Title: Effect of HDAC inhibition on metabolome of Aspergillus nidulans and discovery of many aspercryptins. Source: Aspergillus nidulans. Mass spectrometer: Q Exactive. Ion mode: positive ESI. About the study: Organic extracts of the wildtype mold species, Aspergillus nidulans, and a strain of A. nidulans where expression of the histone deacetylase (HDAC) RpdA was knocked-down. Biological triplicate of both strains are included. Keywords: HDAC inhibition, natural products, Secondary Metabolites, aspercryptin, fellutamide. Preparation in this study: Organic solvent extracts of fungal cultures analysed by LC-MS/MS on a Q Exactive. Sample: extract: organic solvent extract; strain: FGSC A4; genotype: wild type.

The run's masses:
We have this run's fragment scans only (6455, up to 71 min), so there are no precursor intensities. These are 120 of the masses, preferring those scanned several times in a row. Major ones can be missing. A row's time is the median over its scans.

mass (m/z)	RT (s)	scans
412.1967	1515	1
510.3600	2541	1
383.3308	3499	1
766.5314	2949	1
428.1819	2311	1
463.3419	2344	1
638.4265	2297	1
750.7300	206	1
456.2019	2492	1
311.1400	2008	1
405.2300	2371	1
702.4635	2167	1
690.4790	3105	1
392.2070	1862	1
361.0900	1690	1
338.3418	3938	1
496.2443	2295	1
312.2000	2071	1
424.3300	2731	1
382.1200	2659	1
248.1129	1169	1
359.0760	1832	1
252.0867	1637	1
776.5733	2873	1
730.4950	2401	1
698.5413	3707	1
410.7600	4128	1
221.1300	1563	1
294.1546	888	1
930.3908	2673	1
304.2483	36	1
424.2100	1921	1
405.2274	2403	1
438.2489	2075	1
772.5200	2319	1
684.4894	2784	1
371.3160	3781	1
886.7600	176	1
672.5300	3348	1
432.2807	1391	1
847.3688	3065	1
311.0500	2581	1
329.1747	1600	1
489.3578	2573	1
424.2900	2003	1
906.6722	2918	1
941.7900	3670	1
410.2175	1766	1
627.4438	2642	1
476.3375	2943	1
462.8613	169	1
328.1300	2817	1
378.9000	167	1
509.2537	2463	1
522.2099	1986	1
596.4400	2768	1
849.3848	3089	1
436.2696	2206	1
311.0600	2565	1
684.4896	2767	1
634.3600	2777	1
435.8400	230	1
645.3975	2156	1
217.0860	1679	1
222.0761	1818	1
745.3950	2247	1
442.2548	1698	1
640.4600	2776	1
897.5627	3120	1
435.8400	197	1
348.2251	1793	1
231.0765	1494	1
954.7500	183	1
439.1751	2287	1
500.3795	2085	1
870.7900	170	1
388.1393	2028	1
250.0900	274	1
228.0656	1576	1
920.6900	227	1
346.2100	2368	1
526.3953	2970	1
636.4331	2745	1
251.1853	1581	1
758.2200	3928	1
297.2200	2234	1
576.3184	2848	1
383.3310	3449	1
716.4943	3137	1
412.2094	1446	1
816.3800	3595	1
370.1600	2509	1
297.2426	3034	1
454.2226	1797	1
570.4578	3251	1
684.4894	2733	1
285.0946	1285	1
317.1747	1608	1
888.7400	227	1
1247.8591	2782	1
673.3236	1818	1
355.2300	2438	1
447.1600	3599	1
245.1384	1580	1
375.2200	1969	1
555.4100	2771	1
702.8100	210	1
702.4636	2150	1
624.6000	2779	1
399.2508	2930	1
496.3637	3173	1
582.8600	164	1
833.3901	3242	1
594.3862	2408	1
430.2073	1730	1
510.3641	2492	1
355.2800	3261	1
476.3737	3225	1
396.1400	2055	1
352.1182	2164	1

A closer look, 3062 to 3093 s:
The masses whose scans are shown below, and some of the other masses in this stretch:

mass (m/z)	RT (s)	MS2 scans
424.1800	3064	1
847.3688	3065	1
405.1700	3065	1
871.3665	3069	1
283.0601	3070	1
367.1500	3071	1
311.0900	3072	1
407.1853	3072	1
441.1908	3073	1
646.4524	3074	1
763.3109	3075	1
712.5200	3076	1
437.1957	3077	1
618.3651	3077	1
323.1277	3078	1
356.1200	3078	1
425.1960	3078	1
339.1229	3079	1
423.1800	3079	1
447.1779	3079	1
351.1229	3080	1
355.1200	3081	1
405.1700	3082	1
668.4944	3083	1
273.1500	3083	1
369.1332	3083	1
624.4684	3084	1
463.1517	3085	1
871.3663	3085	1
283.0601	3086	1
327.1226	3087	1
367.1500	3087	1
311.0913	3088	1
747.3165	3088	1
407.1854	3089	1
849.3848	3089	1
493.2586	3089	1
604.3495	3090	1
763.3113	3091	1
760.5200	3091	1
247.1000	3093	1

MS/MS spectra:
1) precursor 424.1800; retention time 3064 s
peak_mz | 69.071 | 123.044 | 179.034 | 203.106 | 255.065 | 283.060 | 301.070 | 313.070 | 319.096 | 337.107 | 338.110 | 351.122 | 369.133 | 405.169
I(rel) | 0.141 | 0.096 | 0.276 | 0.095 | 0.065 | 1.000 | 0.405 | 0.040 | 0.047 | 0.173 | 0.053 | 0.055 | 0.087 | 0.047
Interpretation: Reads as metal adduct ion. (p = 0.50)

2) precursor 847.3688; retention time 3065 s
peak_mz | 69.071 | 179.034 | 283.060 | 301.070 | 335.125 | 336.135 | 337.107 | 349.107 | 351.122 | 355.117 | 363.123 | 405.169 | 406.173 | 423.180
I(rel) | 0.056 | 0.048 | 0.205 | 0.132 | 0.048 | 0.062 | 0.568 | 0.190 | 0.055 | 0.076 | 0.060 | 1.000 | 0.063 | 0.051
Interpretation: Best ion formula, uncertain: C50H55O12+. (p = 0.78).
Peaks:
69.071 = C5H9+
179.034 = C9H7O4+
283.060 = C16H11O5+
301.070 = C16H13O6+
337.107 = C20H17O5+
349.107 = C21H17O5+
351.122 = C21H19O5+
355.117 = C20H19O6+
363.123 = C22H19O5+
405.169 = C25H25O5+
423.180 = C25H27O6+

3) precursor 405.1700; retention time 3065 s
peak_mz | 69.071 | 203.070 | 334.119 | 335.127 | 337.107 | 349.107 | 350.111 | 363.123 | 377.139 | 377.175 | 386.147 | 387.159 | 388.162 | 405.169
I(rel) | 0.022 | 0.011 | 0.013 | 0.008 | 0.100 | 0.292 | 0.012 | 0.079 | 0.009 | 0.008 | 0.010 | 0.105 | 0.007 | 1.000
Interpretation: Composition C25H25O5+; not identified further. (p = 1.00).
Peaks:
69.071 = C5H9+
337.107 = C20H17O5+
349.107 = C21H17O5+
363.123 = C22H19O5+
387.159 = C25H23O4+
405.169 = C25H25O5+ (precursor)

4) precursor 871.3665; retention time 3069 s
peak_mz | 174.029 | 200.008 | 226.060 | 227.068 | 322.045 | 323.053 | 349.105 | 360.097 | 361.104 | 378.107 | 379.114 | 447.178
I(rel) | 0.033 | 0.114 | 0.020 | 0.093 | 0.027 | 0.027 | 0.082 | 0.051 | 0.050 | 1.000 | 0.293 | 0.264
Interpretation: Composition C50H56NaO12+; not identified further. (p = 0.98).
Ranked candidates for C25H28O6 [2M+Na]+:
arugosin A (hydroxy-aldehyde form), CC(C)=CCOc1c(C)cc(O)c(C(=O)c2c(O)ccc(CC=C(C)C)c2O)c1C=O, p=18%
arugosin A (lactol form), CC(C)=CCOc1c(C)cc(O)c2c1C(O)Oc1ccc(CC=C(C)C)c(O)c1C2=O, p=7%
arugosin B, CC(C)=CCOc1c(C)cc(O)c2c1C(O)Oc1c(CC=C(C)C)ccc(O)c1C2=O, p=5%
none of these, p=70%
Peaks:
200.008 = C9H5NaO4+•
227.068 = C12H12NaO3+
349.105 = C19H18NaO5+
361.104 = C20H18NaO5+
378.107 = C20H19NaO6+•

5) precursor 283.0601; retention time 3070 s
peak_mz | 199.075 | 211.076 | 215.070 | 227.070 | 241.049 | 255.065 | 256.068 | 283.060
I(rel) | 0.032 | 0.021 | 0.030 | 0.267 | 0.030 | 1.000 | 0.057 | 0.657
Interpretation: Composition C16H11O5+; not identified further. (p = 1.00).
Peaks:
227.070 = C14H11O3+
255.065 = C15H11O4+
283.060 = C16H11O5+ (precursor)

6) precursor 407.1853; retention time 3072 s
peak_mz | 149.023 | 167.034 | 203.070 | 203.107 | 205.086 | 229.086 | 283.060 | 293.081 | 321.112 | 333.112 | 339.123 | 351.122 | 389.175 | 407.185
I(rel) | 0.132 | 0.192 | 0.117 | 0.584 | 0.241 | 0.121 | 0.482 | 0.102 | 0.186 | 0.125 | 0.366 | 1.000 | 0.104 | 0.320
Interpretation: Composition C25H27O5+; not identified further. (p = 1.00).
Peaks:
149.023 = C8H5O3+
167.034 = C8H7O4+
203.070 = C12H11O3+
203.107 = C13H15O2+
205.086 = C12H13O3+
229.086 = C14H13O3+
283.060 = C16H11O5+
293.081 = C18H13O4+
321.112 = C20H17O4+
333.112 = C21H17O4+
339.123 = C20H19O5+
351.122 = C21H19O5+
389.175 = C25H25O4+
407.185 = C25H27O5+ (precursor)

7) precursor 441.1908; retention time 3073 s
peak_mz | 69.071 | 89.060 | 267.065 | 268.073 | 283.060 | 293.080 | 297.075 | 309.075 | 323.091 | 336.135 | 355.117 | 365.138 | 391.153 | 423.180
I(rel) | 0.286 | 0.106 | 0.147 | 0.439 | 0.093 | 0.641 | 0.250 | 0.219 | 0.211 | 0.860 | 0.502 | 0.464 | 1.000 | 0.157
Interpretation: C25H29O7+; most likely C25H28O7 as [M+H]+. No structure assigned. (p = 0.95).
Peaks:
69.071 = C5H9+
267.065 = C16H11O4+
268.073 = C16H12O4+•
283.060 = C16H11O5+
293.080 = C18H13O4+
297.075 = C17H13O5+
309.075 = C18H13O5+
323.091 = C19H15O5+
336.135 = C21H20O4+•
355.117 = C20H19O6+
365.138 = C22H21O5+
391.153 = C24H23O5+
423.180 = C25H27O6+

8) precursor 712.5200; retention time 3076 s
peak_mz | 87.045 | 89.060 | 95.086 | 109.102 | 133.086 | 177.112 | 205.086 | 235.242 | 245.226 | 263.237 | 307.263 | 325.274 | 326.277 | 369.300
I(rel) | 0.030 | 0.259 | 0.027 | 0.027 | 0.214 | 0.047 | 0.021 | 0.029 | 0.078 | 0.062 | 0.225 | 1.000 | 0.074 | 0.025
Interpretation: C36H74NO12+; most likely C36H70O12 as [M+NH4]+. No structure assigned. (p = 0.78).
Peaks:
89.060 = C4H9O2+
133.086 = C6H13O3+
177.112 = C8H17O4+
245.226 = C18H29+
263.237 = C18H31O+
307.263 = C20H35O2+
325.274 = C20H37O3+

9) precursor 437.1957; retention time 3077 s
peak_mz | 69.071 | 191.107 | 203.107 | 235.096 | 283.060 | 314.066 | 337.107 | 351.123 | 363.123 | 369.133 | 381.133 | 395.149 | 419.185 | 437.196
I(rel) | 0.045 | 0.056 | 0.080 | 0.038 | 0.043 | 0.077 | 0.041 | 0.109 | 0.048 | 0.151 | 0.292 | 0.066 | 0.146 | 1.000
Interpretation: C26H29O6+; most likely C26H28O6 as [M+H]+. No structure assigned. (p = 0.90).
Peaks:
69.071 = C5H9+
191.107 = C12H15O2+
203.107 = C13H15O2+
235.096 = C13H15O4+
283.060 = C16H11O5+
337.107 = C20H17O5+
351.123 = C21H19O5+
363.123 = C22H19O5+
369.133 = C21H21O6+
381.133 = C22H21O6+
395.149 = C23H23O6+
419.185 = C26H27O5+
437.196 = C26H29O6+ (precursor)

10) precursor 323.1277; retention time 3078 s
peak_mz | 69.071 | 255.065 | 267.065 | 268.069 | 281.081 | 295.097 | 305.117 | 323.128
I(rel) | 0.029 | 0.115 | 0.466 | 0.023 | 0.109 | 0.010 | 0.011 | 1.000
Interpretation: Best ion formula, uncertain: C20H19O4+. (p = 0.79).
Peaks:
69.071 = C5H9+
255.065 = C15H11O4+
267.065 = C16H11O4+
281.081 = C17H13O4+
323.128 = C20H19O4+ (precursor)

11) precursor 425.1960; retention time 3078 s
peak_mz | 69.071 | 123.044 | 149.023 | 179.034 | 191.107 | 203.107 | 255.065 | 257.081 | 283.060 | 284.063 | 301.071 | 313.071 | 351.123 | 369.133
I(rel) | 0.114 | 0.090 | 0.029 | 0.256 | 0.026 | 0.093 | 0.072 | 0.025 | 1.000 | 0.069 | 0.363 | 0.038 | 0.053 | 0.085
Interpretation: Composition C25H29O6+; not identified further. (p = 1.00).
Peaks:
69.071 = C5H9+
123.044 = C7H7O2+
179.034 = C9H7O4+
203.107 = C13H15O2+
255.065 = C15H11O4+
283.060 = C16H11O5+
301.071 = C16H13O6+
351.123 = C21H19O5+
369.133 = C21H21O6+

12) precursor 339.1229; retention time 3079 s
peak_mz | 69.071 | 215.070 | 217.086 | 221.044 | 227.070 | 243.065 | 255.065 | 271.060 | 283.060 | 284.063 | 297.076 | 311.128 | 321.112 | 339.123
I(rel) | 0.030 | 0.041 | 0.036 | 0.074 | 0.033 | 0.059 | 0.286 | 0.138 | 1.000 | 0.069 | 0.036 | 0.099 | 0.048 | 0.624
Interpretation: Composition C20H19O5+; not identified further. (p = 1.00).
Peaks:
215.070 = C13H11O3+
221.044 = C11H9O5+
243.065 = C14H11O4+
255.065 = C15H11O4+
271.060 = C15H11O5+
283.060 = C16H11O5+
311.128 = C19H19O4+
321.112 = C20H17O4+
339.123 = C20H19O5+ (precursor)

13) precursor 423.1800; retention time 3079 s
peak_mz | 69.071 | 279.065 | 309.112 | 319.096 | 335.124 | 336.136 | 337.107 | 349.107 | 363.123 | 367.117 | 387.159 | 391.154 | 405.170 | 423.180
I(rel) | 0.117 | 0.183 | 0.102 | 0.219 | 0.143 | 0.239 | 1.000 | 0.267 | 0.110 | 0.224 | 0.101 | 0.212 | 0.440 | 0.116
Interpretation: C25H27O6+; most likely C25H26O6 as [M+H]+. No structure assigned. (p = 0.97).
Peaks:
69.071 = C5H9+
279.065 = C17H11O4+
309.112 = C19H17O4+
319.096 = C20H15O4+
336.136 = C21H20O4+•
337.107 = C20H17O5+
349.107 = C21H17O5+
363.123 = C22H19O5+
367.117 = C21H19O6+
387.159 = C25H23O4+
391.154 = C24H23O5+
405.170 = C25H25O5+
423.180 = C25H27O6+ (precursor)

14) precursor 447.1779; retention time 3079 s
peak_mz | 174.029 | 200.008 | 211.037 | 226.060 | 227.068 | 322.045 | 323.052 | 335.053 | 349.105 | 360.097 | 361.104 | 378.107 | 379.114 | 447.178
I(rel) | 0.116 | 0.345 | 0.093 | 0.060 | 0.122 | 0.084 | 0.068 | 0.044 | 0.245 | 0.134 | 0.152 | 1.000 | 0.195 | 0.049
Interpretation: [M+Na]+ of C25H28O6; a weak lead is arugosin A (hydroxy-aldehyde form), CC(C)=CCOc1c(C)cc(O)c(C(=O)c2c(O)ccc(CC=C(C)C)c2O)c1C=O or something close to it. (p = 0.51).
Ranked candidates for C25H28O6 [M+Na]+:
arugosin A (hydroxy-aldehyde form), CC(C)=CCOc1c(C)cc(O)c(C(=O)c2c(O)ccc(CC=C(C)C)c2O)c1C=O, p=41%
arugosin A (lactol form), CC(C)=CCOc1c(C)cc(O)c2c1C(O)Oc1ccc(CC=C(C)C)c(O)c1C2=O, p=3%
arugosin B, CC(C)=CCOc1c(C)cc(O)c2c1C(O)Oc1c(CC=C(C)C)ccc(O)c1C2=O, p=3%
Varioxiranol I, CC(C)=CCOc1c(C)cc(O)c2c1C(O)c1c(O)ccc(CC=C(C)C)c1OC2=O, p=3%
none of these, p=50%
Peaks:
174.029 = C8H7NaO3+•
200.008 = C9H5NaO4+•
211.037 = C11H8NaO3+
227.068 = C12H12NaO3+
323.052 = C16H12NaO6+
335.053 = C17H12NaO6+
349.105 = C19H18NaO5+
360.097 = C20H17NaO5+•
361.104 = C20H18NaO5+
378.107 = C20H19NaO6+•
379.114 = C20H20NaO6+
447.178 = C25H28NaO6+ (precursor)

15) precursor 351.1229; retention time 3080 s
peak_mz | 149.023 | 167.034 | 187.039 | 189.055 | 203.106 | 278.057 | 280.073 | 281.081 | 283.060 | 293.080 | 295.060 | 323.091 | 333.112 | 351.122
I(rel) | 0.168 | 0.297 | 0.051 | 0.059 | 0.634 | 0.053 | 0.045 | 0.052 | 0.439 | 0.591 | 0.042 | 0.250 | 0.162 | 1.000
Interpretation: Composition C21H19O5+; not identified further. (p = 0.99).
Peaks:
149.023 = C8H5O3+
167.034 = C8H7O4+
187.039 = C11H7O3+
189.055 = C11H9O3+
203.106 = C13H15O2+
281.081 = C17H13O4+
283.060 = C16H11O5+
293.080 = C18H13O4+
295.060 = C17H11O5+
323.091 = C19H15O5+
333.112 = C21H17O4+
351.122 = C21H19O5+ (precursor)

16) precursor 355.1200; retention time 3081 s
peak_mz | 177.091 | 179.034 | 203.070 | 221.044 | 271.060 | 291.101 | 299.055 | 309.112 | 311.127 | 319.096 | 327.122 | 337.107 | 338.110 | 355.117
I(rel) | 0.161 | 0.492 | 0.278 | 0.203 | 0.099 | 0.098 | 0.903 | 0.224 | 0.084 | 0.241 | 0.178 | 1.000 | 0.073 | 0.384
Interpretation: Reads as metal adduct ion. (p = 0.54)

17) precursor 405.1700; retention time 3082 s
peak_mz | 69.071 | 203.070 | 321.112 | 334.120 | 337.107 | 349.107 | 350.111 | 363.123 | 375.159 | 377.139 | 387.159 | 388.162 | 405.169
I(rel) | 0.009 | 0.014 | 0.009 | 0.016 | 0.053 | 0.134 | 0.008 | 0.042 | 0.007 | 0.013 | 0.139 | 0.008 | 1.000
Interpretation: Composition C25H25O5+; not identified further. (p = 1.00).
Peaks:
69.071 = C5H9+
203.070 = C12H11O3+
321.112 = C20H17O4+
334.120 = C21H18O4+•
337.107 = C20H17O5+
349.107 = C21H17O5+
363.123 = C22H19O5+
375.159 = C24H23O4+
377.139 = C23H21O5+
387.159 = C25H23O4+
405.169 = C25H25O5+ (precursor)

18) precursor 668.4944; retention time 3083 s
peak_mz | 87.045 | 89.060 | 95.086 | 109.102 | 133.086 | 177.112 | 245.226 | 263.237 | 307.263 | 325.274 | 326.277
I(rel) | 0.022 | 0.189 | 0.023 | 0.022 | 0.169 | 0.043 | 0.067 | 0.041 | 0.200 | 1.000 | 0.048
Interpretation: C34H70NO11+; most likely C34H66O11 as [M+NH4]+. No structure assigned. (p = 0.91).
Peaks:
89.060 = C4H9O2+
133.086 = C6H13O3+
177.112 = C8H17O4+
245.226 = C18H29+
263.237 = C18H31O+
307.263 = C20H35O2+
325.274 = C20H37O3+

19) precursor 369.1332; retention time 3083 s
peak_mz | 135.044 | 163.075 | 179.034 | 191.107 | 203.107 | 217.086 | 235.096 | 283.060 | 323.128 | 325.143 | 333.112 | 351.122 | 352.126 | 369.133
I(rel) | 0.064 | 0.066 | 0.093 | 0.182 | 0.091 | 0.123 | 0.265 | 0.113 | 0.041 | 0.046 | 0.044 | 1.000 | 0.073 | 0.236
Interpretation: C21H21O6+; most likely C21H20O6 as [M+H]+. No structure assigned. (p = 0.87).
Peaks:
135.044 = C8H7O2+
163.075 = C10H11O2+
179.034 = C9H7O4+
191.107 = C12H15O2+
203.107 = C13H15O2+
217.086 = C13H13O3+
235.096 = C13H15O4+
283.060 = C16H11O5+
323.128 = C20H19O4+
325.143 = C20H21O4+
333.112 = C21H17O4+
351.122 = C21H19O5+
369.133 = C21H21O6+ (precursor)

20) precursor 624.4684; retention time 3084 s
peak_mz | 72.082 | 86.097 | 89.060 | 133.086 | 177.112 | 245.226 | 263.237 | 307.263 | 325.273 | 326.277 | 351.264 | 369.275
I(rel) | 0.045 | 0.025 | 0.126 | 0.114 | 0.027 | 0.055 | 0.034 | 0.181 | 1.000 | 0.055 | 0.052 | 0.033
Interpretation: C32H66NO10+; most likely C32H62O10 as [M+NH4]+. No structure assigned. (p = 0.92).
Peaks:
89.060 = C4H9O2+
133.086 = C6H13O3+
245.226 = C18H29+
307.263 = C20H35O2+
325.273 = C20H37O3+

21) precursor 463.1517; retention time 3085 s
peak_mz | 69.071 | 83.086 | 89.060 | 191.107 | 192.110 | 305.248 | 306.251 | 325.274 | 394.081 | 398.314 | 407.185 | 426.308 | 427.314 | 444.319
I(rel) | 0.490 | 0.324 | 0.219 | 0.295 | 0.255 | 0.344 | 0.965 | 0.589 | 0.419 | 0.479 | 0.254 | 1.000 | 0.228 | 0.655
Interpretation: Small ions: 89.060 C4H9O2+, 83.086 C6H11+, 69.071 C5H9+.

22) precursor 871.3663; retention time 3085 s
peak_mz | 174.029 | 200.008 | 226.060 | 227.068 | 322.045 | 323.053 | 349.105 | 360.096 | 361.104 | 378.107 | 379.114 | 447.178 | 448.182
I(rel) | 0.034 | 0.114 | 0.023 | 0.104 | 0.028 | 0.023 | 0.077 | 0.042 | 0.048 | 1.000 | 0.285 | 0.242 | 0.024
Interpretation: Composition C50H56NaO12+; not identified further. (p = 0.98).
Ranked candidates for C25H28O6 [2M+Na]+:
arugosin A (hydroxy-aldehyde form), CC(C)=CCOc1c(C)cc(O)c(C(=O)c2c(O)ccc(CC=C(C)C)c2O)c1C=O, p=18%
arugosin A (lactol form), CC(C)=CCOc1c(C)cc(O)c2c1C(O)Oc1ccc(CC=C(C)C)c(O)c1C2=O, p=7%
arugosin B, CC(C)=CCOc1c(C)cc(O)c2c1C(O)Oc1c(CC=C(C)C)ccc(O)c1C2=O, p=5%
none of these, p=70%
Peaks:
200.008 = C9H5NaO4+•
227.068 = C12H12NaO3+
349.105 = C19H18NaO5+
361.104 = C20H18NaO5+
378.107 = C20H19NaO6+•

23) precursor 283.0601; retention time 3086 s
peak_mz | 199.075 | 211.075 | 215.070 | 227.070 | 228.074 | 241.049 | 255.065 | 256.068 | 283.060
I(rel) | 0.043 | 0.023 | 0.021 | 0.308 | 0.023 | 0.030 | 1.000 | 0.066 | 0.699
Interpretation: Composition C16H11O5+; not identified further. (p = 1.00).
Peaks:
199.075 = C13H11O2+
227.070 = C14H11O3+
255.065 = C15H11O4+
283.060 = C16H11O5+ (precursor)

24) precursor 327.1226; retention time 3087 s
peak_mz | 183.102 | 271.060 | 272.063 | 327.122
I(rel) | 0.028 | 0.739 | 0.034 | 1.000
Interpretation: Composition C19H19O5+; not identified further. (p = 0.97).
Peaks:
271.060 = C15H11O5+
327.122 = C19H19O5+ (precursor)

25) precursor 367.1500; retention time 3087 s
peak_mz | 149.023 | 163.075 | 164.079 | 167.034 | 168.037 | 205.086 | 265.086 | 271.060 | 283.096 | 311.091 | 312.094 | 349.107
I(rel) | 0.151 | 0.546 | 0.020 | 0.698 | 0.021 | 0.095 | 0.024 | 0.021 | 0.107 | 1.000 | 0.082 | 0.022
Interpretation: Tentative formulas, best first: C15H28O8P+ 0.14.

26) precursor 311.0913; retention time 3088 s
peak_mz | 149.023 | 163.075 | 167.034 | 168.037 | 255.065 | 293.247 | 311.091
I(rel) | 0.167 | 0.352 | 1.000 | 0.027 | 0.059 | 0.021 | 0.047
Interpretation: Level 4: C18H15O5+.
Peaks:
149.023 = C8H5O3+
163.075 = C10H11O2+
167.034 = C8H7O4+
255.065 = C15H11O4+
311.091 = C18H15O5+ (precursor)

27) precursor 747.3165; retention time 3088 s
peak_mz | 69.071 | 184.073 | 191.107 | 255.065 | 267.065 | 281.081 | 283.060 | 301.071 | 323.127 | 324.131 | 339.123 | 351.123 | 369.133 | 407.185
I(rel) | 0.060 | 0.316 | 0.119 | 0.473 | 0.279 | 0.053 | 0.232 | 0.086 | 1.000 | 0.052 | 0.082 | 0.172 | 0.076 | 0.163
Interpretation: Small ions: 69.071 C5H9+. Tentative formulas, best first: C45H47O10+ 0.40.

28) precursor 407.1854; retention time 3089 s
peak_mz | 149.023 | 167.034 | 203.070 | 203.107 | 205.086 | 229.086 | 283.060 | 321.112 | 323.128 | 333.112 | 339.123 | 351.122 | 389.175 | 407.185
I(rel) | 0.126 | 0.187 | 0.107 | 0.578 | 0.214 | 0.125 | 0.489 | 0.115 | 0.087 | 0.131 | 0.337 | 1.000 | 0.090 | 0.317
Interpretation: Composition C25H27O5+; not identified further. (p = 1.00).
Peaks:
149.023 = C8H5O3+
167.034 = C8H7O4+
203.070 = C12H11O3+
203.107 = C13H15O2+
205.086 = C12H13O3+
229.086 = C14H13O3+
283.060 = C16H11O5+
321.112 = C20H17O4+
323.128 = C20H19O4+
333.112 = C21H17O4+
339.123 = C20H19O5+
351.122 = C21H19O5+
389.175 = C25H25O4+
407.185 = C25H27O5+ (precursor)

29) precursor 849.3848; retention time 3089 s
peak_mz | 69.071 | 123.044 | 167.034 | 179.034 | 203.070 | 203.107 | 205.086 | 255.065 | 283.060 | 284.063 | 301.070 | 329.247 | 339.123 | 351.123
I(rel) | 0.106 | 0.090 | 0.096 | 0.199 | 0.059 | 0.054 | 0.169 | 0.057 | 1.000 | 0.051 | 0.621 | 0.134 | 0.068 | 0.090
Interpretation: Composition C50H57O12+; not identified further. This ion alone may not settle the call. (p = 0.95).
Peaks:
69.071 = C5H9+
123.044 = C7H7O2+
167.034 = C8H7O4+
179.034 = C9H7O4+
203.070 = C12H11O3+
203.107 = C13H15O2+
205.086 = C12H13O3+
255.065 = C15H11O4+
283.060 = C16H11O5+
301.070 = C16H13O6+
329.247 = C22H33O2+
339.123 = C20H19O5+
351.123 = C21H19O5+

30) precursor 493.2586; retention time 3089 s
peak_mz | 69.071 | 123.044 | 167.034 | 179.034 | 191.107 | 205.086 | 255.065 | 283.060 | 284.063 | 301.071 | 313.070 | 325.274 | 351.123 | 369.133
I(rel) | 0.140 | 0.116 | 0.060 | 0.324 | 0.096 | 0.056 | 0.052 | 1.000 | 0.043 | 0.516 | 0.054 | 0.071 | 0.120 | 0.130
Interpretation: [M+H]+ of C30H36O6; a weak lead is Arugosin G, CC(C)=CCOc1c(C)cc(O)c2c1C(O)Oc1c(CC=C(C)C)cc(CC=C(C)C)c(O)c1C2=O or something close to it. (p = 0.50).
Ranked candidates for C30H36O6 [M+H]+:
Arugosin G, CC(C)=CCOc1c(C)cc(O)c2c1C(O)Oc1c(CC=C(C)C)cc(CC=C(C)C)c(O)c1C2=O, p=10%
none of these, p=90%
Peaks:
69.071 = C5H9+
123.044 = C7H7O2+
167.034 = C8H7O4+
179.034 = C9H7O4+
191.107 = C12H15O2+
205.086 = C12H13O3+
255.065 = C15H11O4+
283.060 = C16H11O5+
301.071 = C16H13O6+
313.070 = C17H13O6+
351.123 = C21H19O5+
369.133 = C21H21O6+

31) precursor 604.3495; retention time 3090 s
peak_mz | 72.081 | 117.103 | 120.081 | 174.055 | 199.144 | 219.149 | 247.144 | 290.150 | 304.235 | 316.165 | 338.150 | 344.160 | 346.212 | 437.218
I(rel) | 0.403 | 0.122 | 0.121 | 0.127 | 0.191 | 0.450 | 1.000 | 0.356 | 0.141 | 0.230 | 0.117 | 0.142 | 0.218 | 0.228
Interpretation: [M+H]+ of C34H45N5O5; a weak lead is Nidulanin A, C=CC(C)(C)Nc1ccccc1C(=O)CC1NC(=O)C(C(C)C)NC(=O)C(C(C)C)NC(=O)C(Cc2ccccc2)NC1=O or something close to it. (p = 0.51).
Ranked candidates for C34H45N5O5 [M+H]+:
Nidulanin A, C=CC(C)(C)Nc1ccccc1C(=O)CC1NC(=O)C(C(C)C)NC(=O)C(C(C)C)NC(=O)C(Cc2ccccc2)NC1=O, p=39%
C=CC(C)(C)Nc1ccccc1C(=O)CC1NC(=O)C(Cc2ccccc2)NC(=O)C(C(C)C)NC(=O)C(C(C)C)NC1=O, p=16%
none of these, p=45%
Peaks:
72.081 = C4H10N+
117.103 = C5H13N2O+
120.081 = C8H10N+
174.055 = C10H8NO2+
199.144 = C10H19N2O2+
219.149 = C13H19N2O+
247.144 = C14H19N2O2+
290.150 = C15H20N3O3+
304.235 = C13H30N5O3+
316.165 = C17H22N3O3+
338.150 = C19H20N3O3+
344.160 = C18H22N3O4+
346.212 = C19H28N3O3+
437.218 = C24H29N4O4+

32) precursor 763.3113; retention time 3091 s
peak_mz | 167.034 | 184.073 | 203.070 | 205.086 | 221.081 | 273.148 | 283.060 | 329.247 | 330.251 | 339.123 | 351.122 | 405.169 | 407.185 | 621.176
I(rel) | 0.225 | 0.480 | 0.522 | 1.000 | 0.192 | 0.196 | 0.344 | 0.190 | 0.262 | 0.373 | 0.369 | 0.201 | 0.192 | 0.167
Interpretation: Unassigned.

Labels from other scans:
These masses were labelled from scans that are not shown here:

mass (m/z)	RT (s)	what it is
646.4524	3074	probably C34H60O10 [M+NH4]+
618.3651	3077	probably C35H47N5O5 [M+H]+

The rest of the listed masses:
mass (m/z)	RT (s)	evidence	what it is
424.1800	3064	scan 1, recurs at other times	probably a metal adduct ion (perhaps background, or a peak's tail)
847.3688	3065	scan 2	tentatively C50H55O12+
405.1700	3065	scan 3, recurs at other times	C25H25O5+ (perhaps background, or a peak's tail)
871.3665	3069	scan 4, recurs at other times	C50H56NaO12+ (perhaps background, or a peak's tail)
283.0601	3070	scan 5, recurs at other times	C16H11O5+ (perhaps background, or a peak's tail)
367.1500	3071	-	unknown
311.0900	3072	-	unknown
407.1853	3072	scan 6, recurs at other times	C25H27O5+ (perhaps background, or a peak's tail)
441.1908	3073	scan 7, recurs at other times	probably C25H28O7 [M+H]+ (perhaps background, or a peak's tail)
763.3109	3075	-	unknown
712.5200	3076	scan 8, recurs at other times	probably C36H70O12 [M+NH4]+ (perhaps background, or a peak's tail)
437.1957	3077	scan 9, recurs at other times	probably C26H28O6 [M+H]+ (perhaps background, or a peak's tail)
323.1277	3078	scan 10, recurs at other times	tentatively C20H19O4+ (perhaps background, or a peak's tail)
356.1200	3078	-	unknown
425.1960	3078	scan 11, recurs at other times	C25H29O6+ (perhaps background, or a peak's tail)
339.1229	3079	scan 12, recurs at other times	C20H19O5+ (perhaps background, or a peak's tail)
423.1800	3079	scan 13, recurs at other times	probably C25H26O6 [M+H]+ (perhaps background, or a peak's tail)
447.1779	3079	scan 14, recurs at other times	tentatively arugosin A (hydroxy-aldehyde form) or an isomer, C25H28O6 [M+Na]+ (perhaps background, or a peak's tail)
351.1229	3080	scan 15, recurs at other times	C21H19O5+ (perhaps background, or a peak's tail)
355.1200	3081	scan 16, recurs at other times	probably a metal adduct ion (perhaps background, or a peak's tail)
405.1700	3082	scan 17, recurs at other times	C25H25O5+ (perhaps background, or a peak's tail)
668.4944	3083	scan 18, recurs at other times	probably C34H66O11 [M+NH4]+ (perhaps background, or a peak's tail)
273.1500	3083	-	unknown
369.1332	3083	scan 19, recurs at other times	probably C21H20O6 [M+H]+ (perhaps background, or a peak's tail)
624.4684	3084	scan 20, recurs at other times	probably C32H62O10 [M+NH4]+ (perhaps background, or a peak's tail)
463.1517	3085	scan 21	unknown
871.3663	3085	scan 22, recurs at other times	C50H56NaO12+ (perhaps background, or a peak's tail)
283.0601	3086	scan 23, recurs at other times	C16H11O5+ (perhaps background, or a peak's tail)
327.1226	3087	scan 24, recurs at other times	C19H19O5+ (perhaps background, or a peak's tail)
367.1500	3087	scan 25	unknown
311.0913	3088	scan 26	C18H15O5+
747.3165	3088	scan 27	unknown
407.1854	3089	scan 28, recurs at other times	C25H27O5+ (perhaps background, or a peak's tail)
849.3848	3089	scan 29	probably C50H57O12+
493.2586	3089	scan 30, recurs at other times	tentatively Arugosin G or an isomer, C30H36O6 [M+H]+ (perhaps background, or a peak's tail)
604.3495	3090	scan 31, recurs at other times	tentatively Nidulanin A or an isomer, C34H45N5O5 [M+H]+ (perhaps background, or a peak's tail)
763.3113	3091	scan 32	unknown
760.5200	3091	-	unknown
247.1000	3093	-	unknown